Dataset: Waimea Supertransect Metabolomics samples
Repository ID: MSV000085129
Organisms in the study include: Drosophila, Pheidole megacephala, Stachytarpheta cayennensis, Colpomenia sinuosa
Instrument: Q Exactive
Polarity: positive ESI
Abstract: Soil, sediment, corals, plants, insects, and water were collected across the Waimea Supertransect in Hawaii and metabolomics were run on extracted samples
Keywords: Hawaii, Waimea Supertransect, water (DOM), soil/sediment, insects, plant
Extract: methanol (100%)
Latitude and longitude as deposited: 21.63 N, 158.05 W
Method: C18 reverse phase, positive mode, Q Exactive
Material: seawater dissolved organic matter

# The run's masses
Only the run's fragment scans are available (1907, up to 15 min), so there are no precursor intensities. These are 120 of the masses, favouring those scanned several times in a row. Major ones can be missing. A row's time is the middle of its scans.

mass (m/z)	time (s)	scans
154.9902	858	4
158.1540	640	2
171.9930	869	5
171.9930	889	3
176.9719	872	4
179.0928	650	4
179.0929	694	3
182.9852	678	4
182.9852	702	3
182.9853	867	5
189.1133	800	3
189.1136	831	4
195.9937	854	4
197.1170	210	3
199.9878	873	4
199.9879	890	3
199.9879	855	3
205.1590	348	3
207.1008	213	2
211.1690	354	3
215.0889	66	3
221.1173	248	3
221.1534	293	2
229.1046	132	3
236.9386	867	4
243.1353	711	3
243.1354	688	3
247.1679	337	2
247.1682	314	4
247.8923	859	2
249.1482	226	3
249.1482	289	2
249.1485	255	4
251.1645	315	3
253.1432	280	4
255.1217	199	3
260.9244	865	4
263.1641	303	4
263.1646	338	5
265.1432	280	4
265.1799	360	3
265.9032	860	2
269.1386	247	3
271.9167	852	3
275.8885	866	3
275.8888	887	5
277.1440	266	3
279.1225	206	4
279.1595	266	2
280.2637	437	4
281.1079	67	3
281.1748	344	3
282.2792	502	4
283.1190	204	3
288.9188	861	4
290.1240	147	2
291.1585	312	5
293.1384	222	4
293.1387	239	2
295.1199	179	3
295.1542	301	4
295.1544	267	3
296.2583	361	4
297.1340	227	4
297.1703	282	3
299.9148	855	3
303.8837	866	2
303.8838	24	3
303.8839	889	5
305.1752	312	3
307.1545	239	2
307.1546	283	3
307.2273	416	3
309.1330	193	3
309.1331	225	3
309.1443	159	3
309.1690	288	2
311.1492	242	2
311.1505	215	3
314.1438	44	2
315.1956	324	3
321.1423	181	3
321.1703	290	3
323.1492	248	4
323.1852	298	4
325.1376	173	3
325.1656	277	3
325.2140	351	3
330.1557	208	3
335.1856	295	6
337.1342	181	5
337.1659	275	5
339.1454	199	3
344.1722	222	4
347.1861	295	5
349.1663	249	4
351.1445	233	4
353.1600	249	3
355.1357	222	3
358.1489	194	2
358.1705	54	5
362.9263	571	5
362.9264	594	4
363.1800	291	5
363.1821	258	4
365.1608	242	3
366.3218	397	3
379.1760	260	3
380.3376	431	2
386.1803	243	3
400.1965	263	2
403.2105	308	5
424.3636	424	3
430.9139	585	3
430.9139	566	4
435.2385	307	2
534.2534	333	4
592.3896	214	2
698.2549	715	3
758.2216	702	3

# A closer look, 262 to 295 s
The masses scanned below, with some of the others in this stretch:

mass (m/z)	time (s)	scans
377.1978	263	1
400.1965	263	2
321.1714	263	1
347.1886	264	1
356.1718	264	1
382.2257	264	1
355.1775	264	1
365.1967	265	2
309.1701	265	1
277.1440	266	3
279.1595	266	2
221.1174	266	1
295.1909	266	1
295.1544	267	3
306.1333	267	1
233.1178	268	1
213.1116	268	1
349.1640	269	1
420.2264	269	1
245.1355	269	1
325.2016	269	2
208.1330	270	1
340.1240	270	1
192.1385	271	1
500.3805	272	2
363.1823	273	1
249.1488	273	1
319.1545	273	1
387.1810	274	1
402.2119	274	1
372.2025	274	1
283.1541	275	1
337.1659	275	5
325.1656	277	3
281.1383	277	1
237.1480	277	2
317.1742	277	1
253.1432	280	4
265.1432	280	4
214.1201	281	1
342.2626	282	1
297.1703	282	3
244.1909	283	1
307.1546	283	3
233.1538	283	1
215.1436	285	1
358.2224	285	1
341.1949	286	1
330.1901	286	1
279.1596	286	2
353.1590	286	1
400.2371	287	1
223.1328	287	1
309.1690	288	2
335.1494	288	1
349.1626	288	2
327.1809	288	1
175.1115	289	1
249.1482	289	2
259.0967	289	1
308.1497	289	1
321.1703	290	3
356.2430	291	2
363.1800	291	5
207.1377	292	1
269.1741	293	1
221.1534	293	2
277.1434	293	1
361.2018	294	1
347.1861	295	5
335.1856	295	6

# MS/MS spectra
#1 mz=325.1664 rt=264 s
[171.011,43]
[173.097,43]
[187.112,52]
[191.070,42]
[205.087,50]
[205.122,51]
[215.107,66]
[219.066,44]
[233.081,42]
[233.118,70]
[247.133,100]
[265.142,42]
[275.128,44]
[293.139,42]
C17H25O6+; most likely C17H24O6 as [M+H]+. No structure assigned. Confidence 0.86.
Fragment ions: 293.139: C16H21O5+; 275.128: C16H19O4+; 247.133: C15H19O3+; 233.118: C14H17O3+; 215.107: C14H15O2+; 205.122: C13H17O2+; 205.087: C12H13O3+; 187.112: C13H15O+; 173.097: C12H13O+

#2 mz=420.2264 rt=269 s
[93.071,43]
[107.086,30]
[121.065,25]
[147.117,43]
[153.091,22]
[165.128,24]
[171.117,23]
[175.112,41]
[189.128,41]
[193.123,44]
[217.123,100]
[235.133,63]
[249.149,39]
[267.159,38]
Fragments with one fitting formula: 171.117 C13H15+, 147.117 C11H15+, 121.065 C8H9O+, 107.086 C8H11+, 93.071 C7H9+. No formula scored well. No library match.

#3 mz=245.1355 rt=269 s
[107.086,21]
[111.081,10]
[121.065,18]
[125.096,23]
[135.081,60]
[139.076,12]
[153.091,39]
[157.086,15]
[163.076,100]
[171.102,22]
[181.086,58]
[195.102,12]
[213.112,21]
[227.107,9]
Fragments with one fitting formula: 107.086 C8H11+. No formula scored well. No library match.

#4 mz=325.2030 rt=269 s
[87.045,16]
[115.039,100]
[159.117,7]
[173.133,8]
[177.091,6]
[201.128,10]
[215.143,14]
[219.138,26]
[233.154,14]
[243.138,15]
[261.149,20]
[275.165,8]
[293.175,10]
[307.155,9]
Ion formula probably C18H29O5+. Confidence 0.60.
Fragment ions: 293.175: C17H25O4+; 275.165: C17H23O3+; 261.149: C16H21O3+; 243.138: C16H19O2+; 233.154: C15H21O2+; 219.138: C14H19O2+; 215.143: C15H19O+; 177.091: C11H13O2+; 173.133: C13H17+; 159.117: C12H15+; 115.039: C5H7O3+; 87.045: C4H7O2+

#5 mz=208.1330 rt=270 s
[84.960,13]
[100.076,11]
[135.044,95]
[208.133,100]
The ion is C12H18NO2+. Confidence 1.00. Likely class: Benzene and substituted derivatives.
Fragment ions: 208.133: C12H18NO2+ (precursor); 135.044: C8H7O2+; 100.076: C5H10NO+

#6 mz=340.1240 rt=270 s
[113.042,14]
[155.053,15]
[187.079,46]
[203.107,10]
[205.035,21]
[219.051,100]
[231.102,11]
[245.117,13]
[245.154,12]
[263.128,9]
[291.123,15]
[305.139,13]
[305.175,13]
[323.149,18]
No formula scored well. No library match.

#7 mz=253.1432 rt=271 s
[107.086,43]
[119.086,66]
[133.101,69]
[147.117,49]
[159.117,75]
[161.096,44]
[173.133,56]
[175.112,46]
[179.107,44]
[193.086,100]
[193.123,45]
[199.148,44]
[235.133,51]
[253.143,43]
The ion is C14H21O4+. Confidence 1.00.
Fragment ions: 253.143: C14H21O4+ (precursor); 235.133: C14H19O3+; 193.123: C12H17O2+; 193.086: C11H13O3+; 179.107: C11H15O2+; 175.112: C12H15O+; 173.133: C13H17+; 161.096: C11H13O+; 159.117: C12H15+; 147.117: C11H15+; 133.101: C10H13+; 119.086: C9H11+; 107.086: C8H11+

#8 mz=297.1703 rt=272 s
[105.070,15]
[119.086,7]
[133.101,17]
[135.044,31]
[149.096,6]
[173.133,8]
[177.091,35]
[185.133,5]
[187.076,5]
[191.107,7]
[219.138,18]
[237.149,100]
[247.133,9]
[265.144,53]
C16H25O5+; most likely C16H24O5 as [M+H]+. No structure assigned. A better scan would help confirm this. Confidence 0.74.
Structure candidates for C16H24O5 [M+H]+, most likely first: COC1=C(C)C2CCC(C)C3CCC4(C)OOC23C(O1)O4 (0.12); CC1CCC2C(C)C(=O)OC3OC4(C)CCC1C32COO4 (0.08); something else (0.80)
Fragment ions: 265.144: C15H21O4+; 247.133: C15H19O3+; 237.149: C14H21O3+; 219.138: C14H19O2+; 191.107: C12H15O2+; 185.133: C14H17+; 177.091: C11H13O2+; 173.133: C13H17+; 149.096: C10H13O+; 135.044: C8H7O2+; 133.101: C10H13+; 119.086: C9H11+; 105.070: C8H9+

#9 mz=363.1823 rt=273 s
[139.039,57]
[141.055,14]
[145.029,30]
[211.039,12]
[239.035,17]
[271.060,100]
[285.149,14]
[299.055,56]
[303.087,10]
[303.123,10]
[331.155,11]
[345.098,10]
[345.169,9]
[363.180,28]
No formula scored well. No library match.

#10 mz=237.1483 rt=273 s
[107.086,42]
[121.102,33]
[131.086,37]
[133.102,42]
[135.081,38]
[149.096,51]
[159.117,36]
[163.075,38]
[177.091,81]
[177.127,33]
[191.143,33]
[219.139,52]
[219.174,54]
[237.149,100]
C14H21O3+; most likely C14H20O3 as [M+H]+. No structure assigned. Confidence 0.80.
Structure candidates for C14H20O3 [M+H]+, most likely first: CC(=O)C=C(C)C12OOC(C=C1C)CC2(C)C (0.17); foedanolide, CCCCC1C(=O)C(C)=C(C)C12CCC(=O)O2 (0.04); something else (0.79)
Fragment ions: 237.149: C14H21O3+ (precursor); 219.139: C14H19O2+; 191.143: C13H19O+; 177.127: C12H17O+; 177.091: C11H13O2+; 163.075: C10H11O2+; 159.117: C12H15+; 149.096: C10H13O+; 135.081: C9H11O+; 133.102: C10H13+; 131.086: C10H11+; 121.102: C9H13+; 107.086: C8H11+

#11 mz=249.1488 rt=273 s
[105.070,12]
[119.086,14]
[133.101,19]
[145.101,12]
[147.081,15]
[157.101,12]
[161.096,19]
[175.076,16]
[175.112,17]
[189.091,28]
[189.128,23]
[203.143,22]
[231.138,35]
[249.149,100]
C15H21O3+; most likely C15H20O3 as [M+H]+. No structure assigned. Confidence 0.79. Likely class: Prenol lipids.
Fragment ions: 249.149: C15H21O3+ (precursor); 231.138: C15H19O2+; 203.143: C14H19O+; 189.128: C13H17O+; 175.112: C12H15O+; 175.076: C11H11O2+; 161.096: C11H13O+; 157.101: C12H13+; 147.081: C10H11O+; 145.101: C11H13+; 133.101: C10H13+; 119.086: C9H11+; 105.070: C8H9+

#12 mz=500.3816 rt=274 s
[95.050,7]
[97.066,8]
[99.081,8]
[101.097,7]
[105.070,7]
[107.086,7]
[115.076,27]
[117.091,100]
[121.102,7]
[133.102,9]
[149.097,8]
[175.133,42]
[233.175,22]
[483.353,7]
Likely PPG (8), CC(O)COC(C)COC(C)COC(C)COC(C)COC(C)COC(C)COC(C)CO or a close isomer (C24H50O9, [M+NH4]+). Confidence 0.80. Likely class: Organooxygen compounds.
Structure candidates for C24H50O9 [M+NH4]+, most likely first: PPG (8), CC(O)COC(C)COC(C)COC(C)COC(C)COC(C)COC(C)COC(C)CO (0.21); something else (0.79)
Fragment ions: 233.175: C12H25O4+; 175.133: C9H19O3+; 149.097: C10H13O+; 133.102: C10H13+; 121.102: C9H13+; 117.091: C6H13O2+; 115.076: C6H11O2+; 107.086: C8H11+; 105.070: C8H9+; 101.097: C6H13O+; 99.081: C6H11O+; 97.066: C6H9O+; 95.050: C6H7O+

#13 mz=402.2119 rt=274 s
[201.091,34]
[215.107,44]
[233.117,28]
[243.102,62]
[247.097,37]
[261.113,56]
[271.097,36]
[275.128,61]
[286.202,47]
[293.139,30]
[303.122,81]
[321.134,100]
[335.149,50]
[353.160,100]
The ion is C19H32NO8+. Confidence 0.98.
Fragment ions: 353.160: C18H25O7+; 335.149: C18H23O6+; 321.134: C17H21O6+; 293.139: C16H21O5+; 286.202: C15H28NO4+; 275.128: C16H19O4+; 271.097: C16H15O4+; 215.107: C14H15O2+; 201.091: C13H13O2+

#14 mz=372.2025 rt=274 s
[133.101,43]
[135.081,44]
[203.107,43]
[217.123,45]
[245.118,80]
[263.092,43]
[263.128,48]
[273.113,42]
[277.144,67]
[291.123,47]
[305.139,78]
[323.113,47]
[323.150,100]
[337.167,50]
C18H30NO7+; most likely C18H26O7 as [M+NH4]+. No structure assigned. Confidence 0.95. Likely class: Prenol lipids.
Fragment ions: 337.167: C18H25O6+; 323.150: C17H23O6+; 305.139: C17H21O5+; 291.123: C16H19O5+; 277.144: C16H21O4+; 273.113: C16H17O4+; 263.128: C15H19O4+; 245.118: C15H17O3+; 203.107: C13H15O2+; 135.081: C9H11O+; 133.101: C10H13+

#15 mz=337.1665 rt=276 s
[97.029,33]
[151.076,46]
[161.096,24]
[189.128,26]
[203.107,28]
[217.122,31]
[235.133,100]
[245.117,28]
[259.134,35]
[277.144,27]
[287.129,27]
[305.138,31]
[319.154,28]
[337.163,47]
Elutes with scan 14, and the two masses fit one molecule, C18H26O7, as [M+NH4]+ there and [M+H-H2O]+ here. So this ion is probably C18H25O6+.
Fragment ions: 337.163: C18H25O6+ (precursor); 319.154: C18H23O5+; 287.129: C17H19O4+; 277.144: C16H21O4+; 259.134: C16H19O3+; 245.117: C15H17O3+; 217.122: C14H17O2+; 203.107: C13H15O2+; 189.128: C13H17O+; 161.096: C11H13O+; 151.076: C9H11O2+; 97.029: C5H5O2+

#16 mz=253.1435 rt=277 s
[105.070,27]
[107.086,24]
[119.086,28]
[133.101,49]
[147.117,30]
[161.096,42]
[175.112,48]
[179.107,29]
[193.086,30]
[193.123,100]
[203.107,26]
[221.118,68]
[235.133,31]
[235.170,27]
The ion is C14H21O4+. Confidence 1.00.
Fragment ions: 235.133: C14H19O3+; 221.118: C13H17O3+; 203.107: C13H15O2+; 193.123: C12H17O2+; 193.086: C11H13O3+; 179.107: C11H15O2+; 175.112: C12H15O+; 161.096: C11H13O+; 147.117: C11H15+; 133.101: C10H13+; 119.086: C9H11+; 107.086: C8H11+; 105.070: C8H9+

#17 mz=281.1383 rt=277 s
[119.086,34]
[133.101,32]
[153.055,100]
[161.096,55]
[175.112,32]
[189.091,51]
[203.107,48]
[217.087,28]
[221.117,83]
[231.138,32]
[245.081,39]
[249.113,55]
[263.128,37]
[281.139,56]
The ion is C15H21O5+. Confidence 1.00.
Fragment ions: 281.139: C15H21O5+ (precursor); 263.128: C15H19O4+; 249.113: C14H17O4+; 221.117: C13H17O3+; 217.087: C13H13O3+; 203.107: C13H15O2+; 189.091: C12H13O2+; 175.112: C12H15O+; 161.096: C11H13O+; 153.055: C8H9O3+; 133.101: C10H13+; 119.086: C9H11+

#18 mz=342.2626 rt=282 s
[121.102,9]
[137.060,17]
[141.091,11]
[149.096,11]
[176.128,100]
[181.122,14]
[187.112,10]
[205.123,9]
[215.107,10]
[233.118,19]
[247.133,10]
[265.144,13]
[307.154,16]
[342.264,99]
Fragments with one fitting formula: 121.102 C9H13+. Tentative formulas, best first: C19H36NO4+ 0.31. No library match.

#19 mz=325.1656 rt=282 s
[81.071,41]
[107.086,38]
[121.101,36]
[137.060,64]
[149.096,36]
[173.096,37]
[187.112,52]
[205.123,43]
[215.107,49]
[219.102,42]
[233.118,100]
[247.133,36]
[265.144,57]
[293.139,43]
C17H25O6+; most likely C17H24O6 as [M+H]+. No structure assigned. Confidence 0.83.
Fragment ions: 293.139: C16H21O5+; 265.144: C15H21O4+; 247.133: C15H19O3+; 233.118: C14H17O3+; 219.102: C13H15O3+; 215.107: C14H15O2+; 205.123: C13H17O2+; 187.112: C13H15O+; 173.096: C12H13O+; 149.096: C10H13O+; 137.060: C8H9O2+; 121.101: C9H13+; 107.086: C8H11+; 81.071: C6H9+

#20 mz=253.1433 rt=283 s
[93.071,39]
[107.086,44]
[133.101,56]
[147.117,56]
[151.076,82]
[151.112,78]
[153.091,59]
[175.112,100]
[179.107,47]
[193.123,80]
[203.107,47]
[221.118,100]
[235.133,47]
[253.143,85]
The ion is C14H21O4+. Confidence 1.00.
Fragment ions: 253.143: C14H21O4+ (precursor); 235.133: C14H19O3+; 221.118: C13H17O3+; 203.107: C13H15O2+; 193.123: C12H17O2+; 179.107: C11H15O2+; 175.112: C12H15O+; 153.091: C9H13O2+; 151.112: C10H15O+; 151.076: C9H11O2+; 147.117: C11H15+; 133.101: C10H13+; 107.086: C8H11+; 93.071: C7H9+

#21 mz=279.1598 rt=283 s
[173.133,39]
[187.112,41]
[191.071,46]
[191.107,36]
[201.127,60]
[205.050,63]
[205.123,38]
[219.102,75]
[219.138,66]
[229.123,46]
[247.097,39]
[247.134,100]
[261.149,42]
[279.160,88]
Elutes with scan 8, and the two masses fit one molecule, C16H24O5, as [M+H]+ there and [M+H-H2O]+ here. The ion is then C16H23O4+.
Structure candidates for C16H22O4 [M+H]+, most likely first: COC12CC(C)=CCCC(C)C(=O)CC1=C(C)C(=O)O2 (0.07); COC12CC34OC3CCC(C)C4(C)CC1=C(C)C(=O)O2 (0.03); something else (0.90)
Fragment ions: 279.160: C16H23O4+ (precursor); 261.149: C16H21O3+; 247.134: C15H19O3+; 229.123: C15H17O2+; 219.102: C13H15O3+; 205.123: C13H17O2+; 201.127: C14H17O+; 191.107: C12H15O2+; 191.071: C11H11O3+; 187.112: C13H15O+; 173.133: C13H17+

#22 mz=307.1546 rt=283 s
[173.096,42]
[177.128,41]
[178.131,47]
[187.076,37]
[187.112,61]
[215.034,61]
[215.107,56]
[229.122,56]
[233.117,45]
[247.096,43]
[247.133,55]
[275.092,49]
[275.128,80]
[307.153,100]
No formula scored well. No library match.

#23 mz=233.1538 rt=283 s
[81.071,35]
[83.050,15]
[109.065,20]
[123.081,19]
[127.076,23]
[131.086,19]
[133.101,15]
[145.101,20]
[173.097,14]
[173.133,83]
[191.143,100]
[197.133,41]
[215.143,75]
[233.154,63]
The ion is C15H21O2+. Confidence 1.00.
Fragment ions: 233.154: C15H21O2+ (precursor); 215.143: C15H19O+; 197.133: C15H17+; 191.143: C13H19O+; 173.133: C13H17+; 173.097: C12H13O+; 145.101: C11H13+; 133.101: C10H13+; 131.086: C10H11+; 127.076: C7H11O2+; 123.081: C8H11O+; 109.065: C7H9O+; 83.050: C5H7O+; 81.071: C6H9+

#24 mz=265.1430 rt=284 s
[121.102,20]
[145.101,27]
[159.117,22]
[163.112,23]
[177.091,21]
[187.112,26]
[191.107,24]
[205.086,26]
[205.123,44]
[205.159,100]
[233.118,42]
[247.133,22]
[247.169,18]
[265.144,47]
The ion is C15H21O4+. Confidence 1.00.
Fragment ions: 265.144: C15H21O4+ (precursor); 233.118: C14H17O3+; 205.123: C13H17O2+; 205.086: C12H13O3+; 191.107: C12H15O2+; 187.112: C13H15O+; 177.091: C11H13O2+; 163.112: C11H15O+; 159.117: C12H15+; 145.101: C11H13+; 121.102: C9H13+

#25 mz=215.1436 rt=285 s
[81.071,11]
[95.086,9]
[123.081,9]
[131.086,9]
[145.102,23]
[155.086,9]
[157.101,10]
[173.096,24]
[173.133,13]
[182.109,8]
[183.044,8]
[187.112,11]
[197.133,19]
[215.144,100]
The ion is C15H19O+. Confidence 1.00. Likely class: Prenol lipids.
Fragment ions: 215.144: C15H19O+ (precursor); 197.133: C15H17+; 187.112: C13H15O+; 182.109: C14H14+•; 173.133: C13H17+; 173.096: C12H13O+; 157.101: C12H13+; 155.086: C12H11+; 145.102: C11H13+; 131.086: C10H11+; 123.081: C8H11O+; 95.086: C7H11+; 81.071: C6H9+

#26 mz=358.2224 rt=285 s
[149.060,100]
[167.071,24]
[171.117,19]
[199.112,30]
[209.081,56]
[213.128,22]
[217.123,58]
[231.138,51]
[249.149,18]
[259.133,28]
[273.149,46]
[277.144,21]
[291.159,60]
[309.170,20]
C18H32NO6+; most likely C18H28O6 as [M+NH4]+. No structure assigned. Confidence 0.98.
Fragment ions: 309.170: C17H25O5+; 277.144: C16H21O4+; 273.149: C17H21O3+; 259.133: C16H19O3+; 249.149: C15H21O3+; 231.138: C15H19O2+; 213.128: C15H17O+; 171.117: C13H15+; 167.071: C9H11O3+; 149.060: C9H9O2+

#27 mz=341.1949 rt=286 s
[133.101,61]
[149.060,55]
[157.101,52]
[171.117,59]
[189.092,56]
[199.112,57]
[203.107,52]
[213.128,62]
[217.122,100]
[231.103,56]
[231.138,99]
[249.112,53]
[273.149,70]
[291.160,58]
Appears at about the same time as scan 26, and together they fit one molecule, C18H28O6, as [M+NH4]+ there and [M+H]+ here. That would make the ion C18H29O6+.
Fragment ions: 291.160: C17H23O4+; 273.149: C17H21O3+; 231.138: C15H19O2+; 213.128: C15H17O+; 171.117: C13H15+; 157.101: C12H13+; 149.060: C9H9O2+; 133.101: C10H13+

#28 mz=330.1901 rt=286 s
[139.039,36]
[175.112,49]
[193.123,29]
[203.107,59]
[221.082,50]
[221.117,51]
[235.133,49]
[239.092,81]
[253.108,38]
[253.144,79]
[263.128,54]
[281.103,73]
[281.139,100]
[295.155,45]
C16H28NO6+; most likely C16H24O6 as [M+NH4]+. No structure assigned. Confidence 0.99.
Fragment ions: 295.155: C16H23O5+; 281.139: C15H21O5+; 263.128: C15H19O4+; 253.144: C14H21O4+; 253.108: C13H17O5+; 235.133: C14H19O3+; 203.107: C13H15O2+; 193.123: C12H17O2+; 175.112: C12H15O+; 139.039: C7H7O3+

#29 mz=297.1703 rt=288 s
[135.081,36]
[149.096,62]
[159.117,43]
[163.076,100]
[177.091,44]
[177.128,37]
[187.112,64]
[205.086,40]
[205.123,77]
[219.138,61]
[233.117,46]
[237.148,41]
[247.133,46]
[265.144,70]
C16H25O5+; most likely C16H24O5 as [M+H]+. No structure assigned. Confidence 0.88.
Fragment ions: 265.144: C15H21O4+; 247.133: C15H19O3+; 233.117: C14H17O3+; 219.138: C14H19O2+; 205.123: C13H17O2+; 187.112: C13H15O+; 177.128: C12H17O+; 177.091: C11H13O2+; 163.076: C10H11O2+; 159.117: C12H15+; 149.096: C10H13O+; 135.081: C9H11O+

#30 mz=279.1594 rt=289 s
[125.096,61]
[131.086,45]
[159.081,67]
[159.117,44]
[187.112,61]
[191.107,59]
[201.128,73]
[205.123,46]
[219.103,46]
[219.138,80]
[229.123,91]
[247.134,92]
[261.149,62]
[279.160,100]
This mass peaks at the same time as that of scan 8, and the two masses fit one molecule, C16H24O5, as [M+H]+ there and [M+H-H2O]+ here. So this ion is probably C16H23O4+.
Fragment ions: 279.160: C16H23O4+ (precursor); 261.149: C16H21O3+; 247.134: C15H19O3+; 229.123: C15H17O2+; 219.138: C14H19O2+; 219.103: C13H15O3+; 205.123: C13H17O2+; 201.128: C14H17O+; 191.107: C12H15O2+; 187.112: C13H15O+; 159.117: C12H15+; 159.081: C11H11O+; 131.086: C10H11+; 125.096: C8H13O+

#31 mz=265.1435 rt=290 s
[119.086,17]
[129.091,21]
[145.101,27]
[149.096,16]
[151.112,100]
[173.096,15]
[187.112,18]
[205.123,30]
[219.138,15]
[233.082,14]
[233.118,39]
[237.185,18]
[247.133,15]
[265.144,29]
The ion is C15H21O4+. Confidence 1.00.
Fragment ions: 265.144: C15H21O4+ (precursor); 247.133: C15H19O3+; 233.118: C14H17O3+; 219.138: C14H19O2+; 205.123: C13H17O2+; 187.112: C13H15O+; 173.096: C12H13O+; 151.112: C10H15O+; 149.096: C10H13O+; 145.101: C11H13+; 129.091: C7H13O2+; 119.086: C9H11+

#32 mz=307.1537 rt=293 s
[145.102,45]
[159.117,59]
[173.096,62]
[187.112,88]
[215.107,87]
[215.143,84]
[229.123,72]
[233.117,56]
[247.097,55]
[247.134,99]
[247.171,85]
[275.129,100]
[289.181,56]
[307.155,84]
The ion is C17H23O5+. Confidence 1.00.
Fragment ions: 307.155: C17H23O5+ (precursor); 275.129: C16H19O4+; 247.134: C15H19O3+; 247.097: C14H15O4+; 233.117: C14H17O3+; 229.123: C15H17O2+; 215.107: C14H15O2+; 187.112: C13H15O+; 173.096: C12H13O+; 159.117: C12H15+; 145.102: C11H13+

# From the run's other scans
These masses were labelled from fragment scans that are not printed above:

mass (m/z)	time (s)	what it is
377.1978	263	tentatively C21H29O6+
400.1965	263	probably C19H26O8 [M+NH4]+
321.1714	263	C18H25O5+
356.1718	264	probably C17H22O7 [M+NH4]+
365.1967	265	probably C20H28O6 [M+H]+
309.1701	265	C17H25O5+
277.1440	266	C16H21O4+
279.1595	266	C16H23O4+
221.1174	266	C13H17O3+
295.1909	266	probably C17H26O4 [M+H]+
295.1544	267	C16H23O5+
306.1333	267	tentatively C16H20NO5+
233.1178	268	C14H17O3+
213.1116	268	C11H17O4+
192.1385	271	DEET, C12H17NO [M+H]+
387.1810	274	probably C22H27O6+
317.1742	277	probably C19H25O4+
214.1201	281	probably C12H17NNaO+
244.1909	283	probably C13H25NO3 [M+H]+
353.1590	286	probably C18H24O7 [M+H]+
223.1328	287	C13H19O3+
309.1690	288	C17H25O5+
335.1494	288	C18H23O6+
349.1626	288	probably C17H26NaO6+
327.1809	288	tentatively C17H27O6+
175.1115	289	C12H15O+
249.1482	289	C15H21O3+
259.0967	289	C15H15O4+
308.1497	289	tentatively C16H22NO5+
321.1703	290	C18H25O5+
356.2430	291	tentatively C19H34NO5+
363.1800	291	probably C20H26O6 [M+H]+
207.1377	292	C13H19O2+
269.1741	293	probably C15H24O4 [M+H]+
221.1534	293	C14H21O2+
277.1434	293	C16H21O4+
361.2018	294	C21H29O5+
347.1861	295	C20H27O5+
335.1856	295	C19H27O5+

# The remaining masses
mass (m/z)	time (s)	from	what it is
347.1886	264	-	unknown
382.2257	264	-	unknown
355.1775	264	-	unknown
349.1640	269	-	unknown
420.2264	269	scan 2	unknown
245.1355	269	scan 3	unknown
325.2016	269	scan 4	tentatively C18H29O5+
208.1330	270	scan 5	C12H18NO2+
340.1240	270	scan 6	unknown
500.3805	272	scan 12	likely PPG (8) or an isomer, C24H50O9 [M+NH4]+, usually a lab contaminant
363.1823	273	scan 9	unknown
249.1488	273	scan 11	probably C15H20O3 [M+H]+
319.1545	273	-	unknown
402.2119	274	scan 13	C19H32NO8+
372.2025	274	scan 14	probably C18H26O7 [M+NH4]+
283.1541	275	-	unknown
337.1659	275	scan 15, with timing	probably [M+H-H2O]+ of the molecule that gives 372.2025 (C18H26O7)
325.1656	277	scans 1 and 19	probably C17H24O6 [M+H]+
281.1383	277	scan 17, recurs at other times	C15H21O5+ (perhaps background, or a peak's tail)
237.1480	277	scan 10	probably C14H20O3 [M+H]+
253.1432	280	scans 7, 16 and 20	C14H21O4+
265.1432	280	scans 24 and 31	C15H21O4+
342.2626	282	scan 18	unknown
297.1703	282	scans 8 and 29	probably C16H24O5 [M+H]+
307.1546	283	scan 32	C17H23O5+
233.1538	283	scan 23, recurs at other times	C15H21O2+ (perhaps background, or a peak's tail)
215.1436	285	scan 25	C15H19O+
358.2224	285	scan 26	probably C18H28O6 [M+NH4]+
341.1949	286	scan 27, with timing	probably [M+H]+ of the molecule that gives 358.2224 (C18H28O6)
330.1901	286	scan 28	probably C16H24O6 [M+NH4]+
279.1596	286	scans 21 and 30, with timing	probably [M+H-H2O]+ of the molecule that gives 297.1703 (C16H24O5)
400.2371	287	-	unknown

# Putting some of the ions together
- At 274 s, 2 masses probably come from one molecule, C18H26O7: 372.2025 [M+NH4]+ and 337.1659 [M+H-H2O]+.
- At 282 s, 2 masses probably come from one molecule, C16H24O5: 297.1703 [M+H]+ and 279.1596 [M+H-H2O]+.
- At 285 s, 2 masses probably come from one molecule, C18H28O6: 358.2224 [M+NH4]+ and 341.1949 [M+H]+.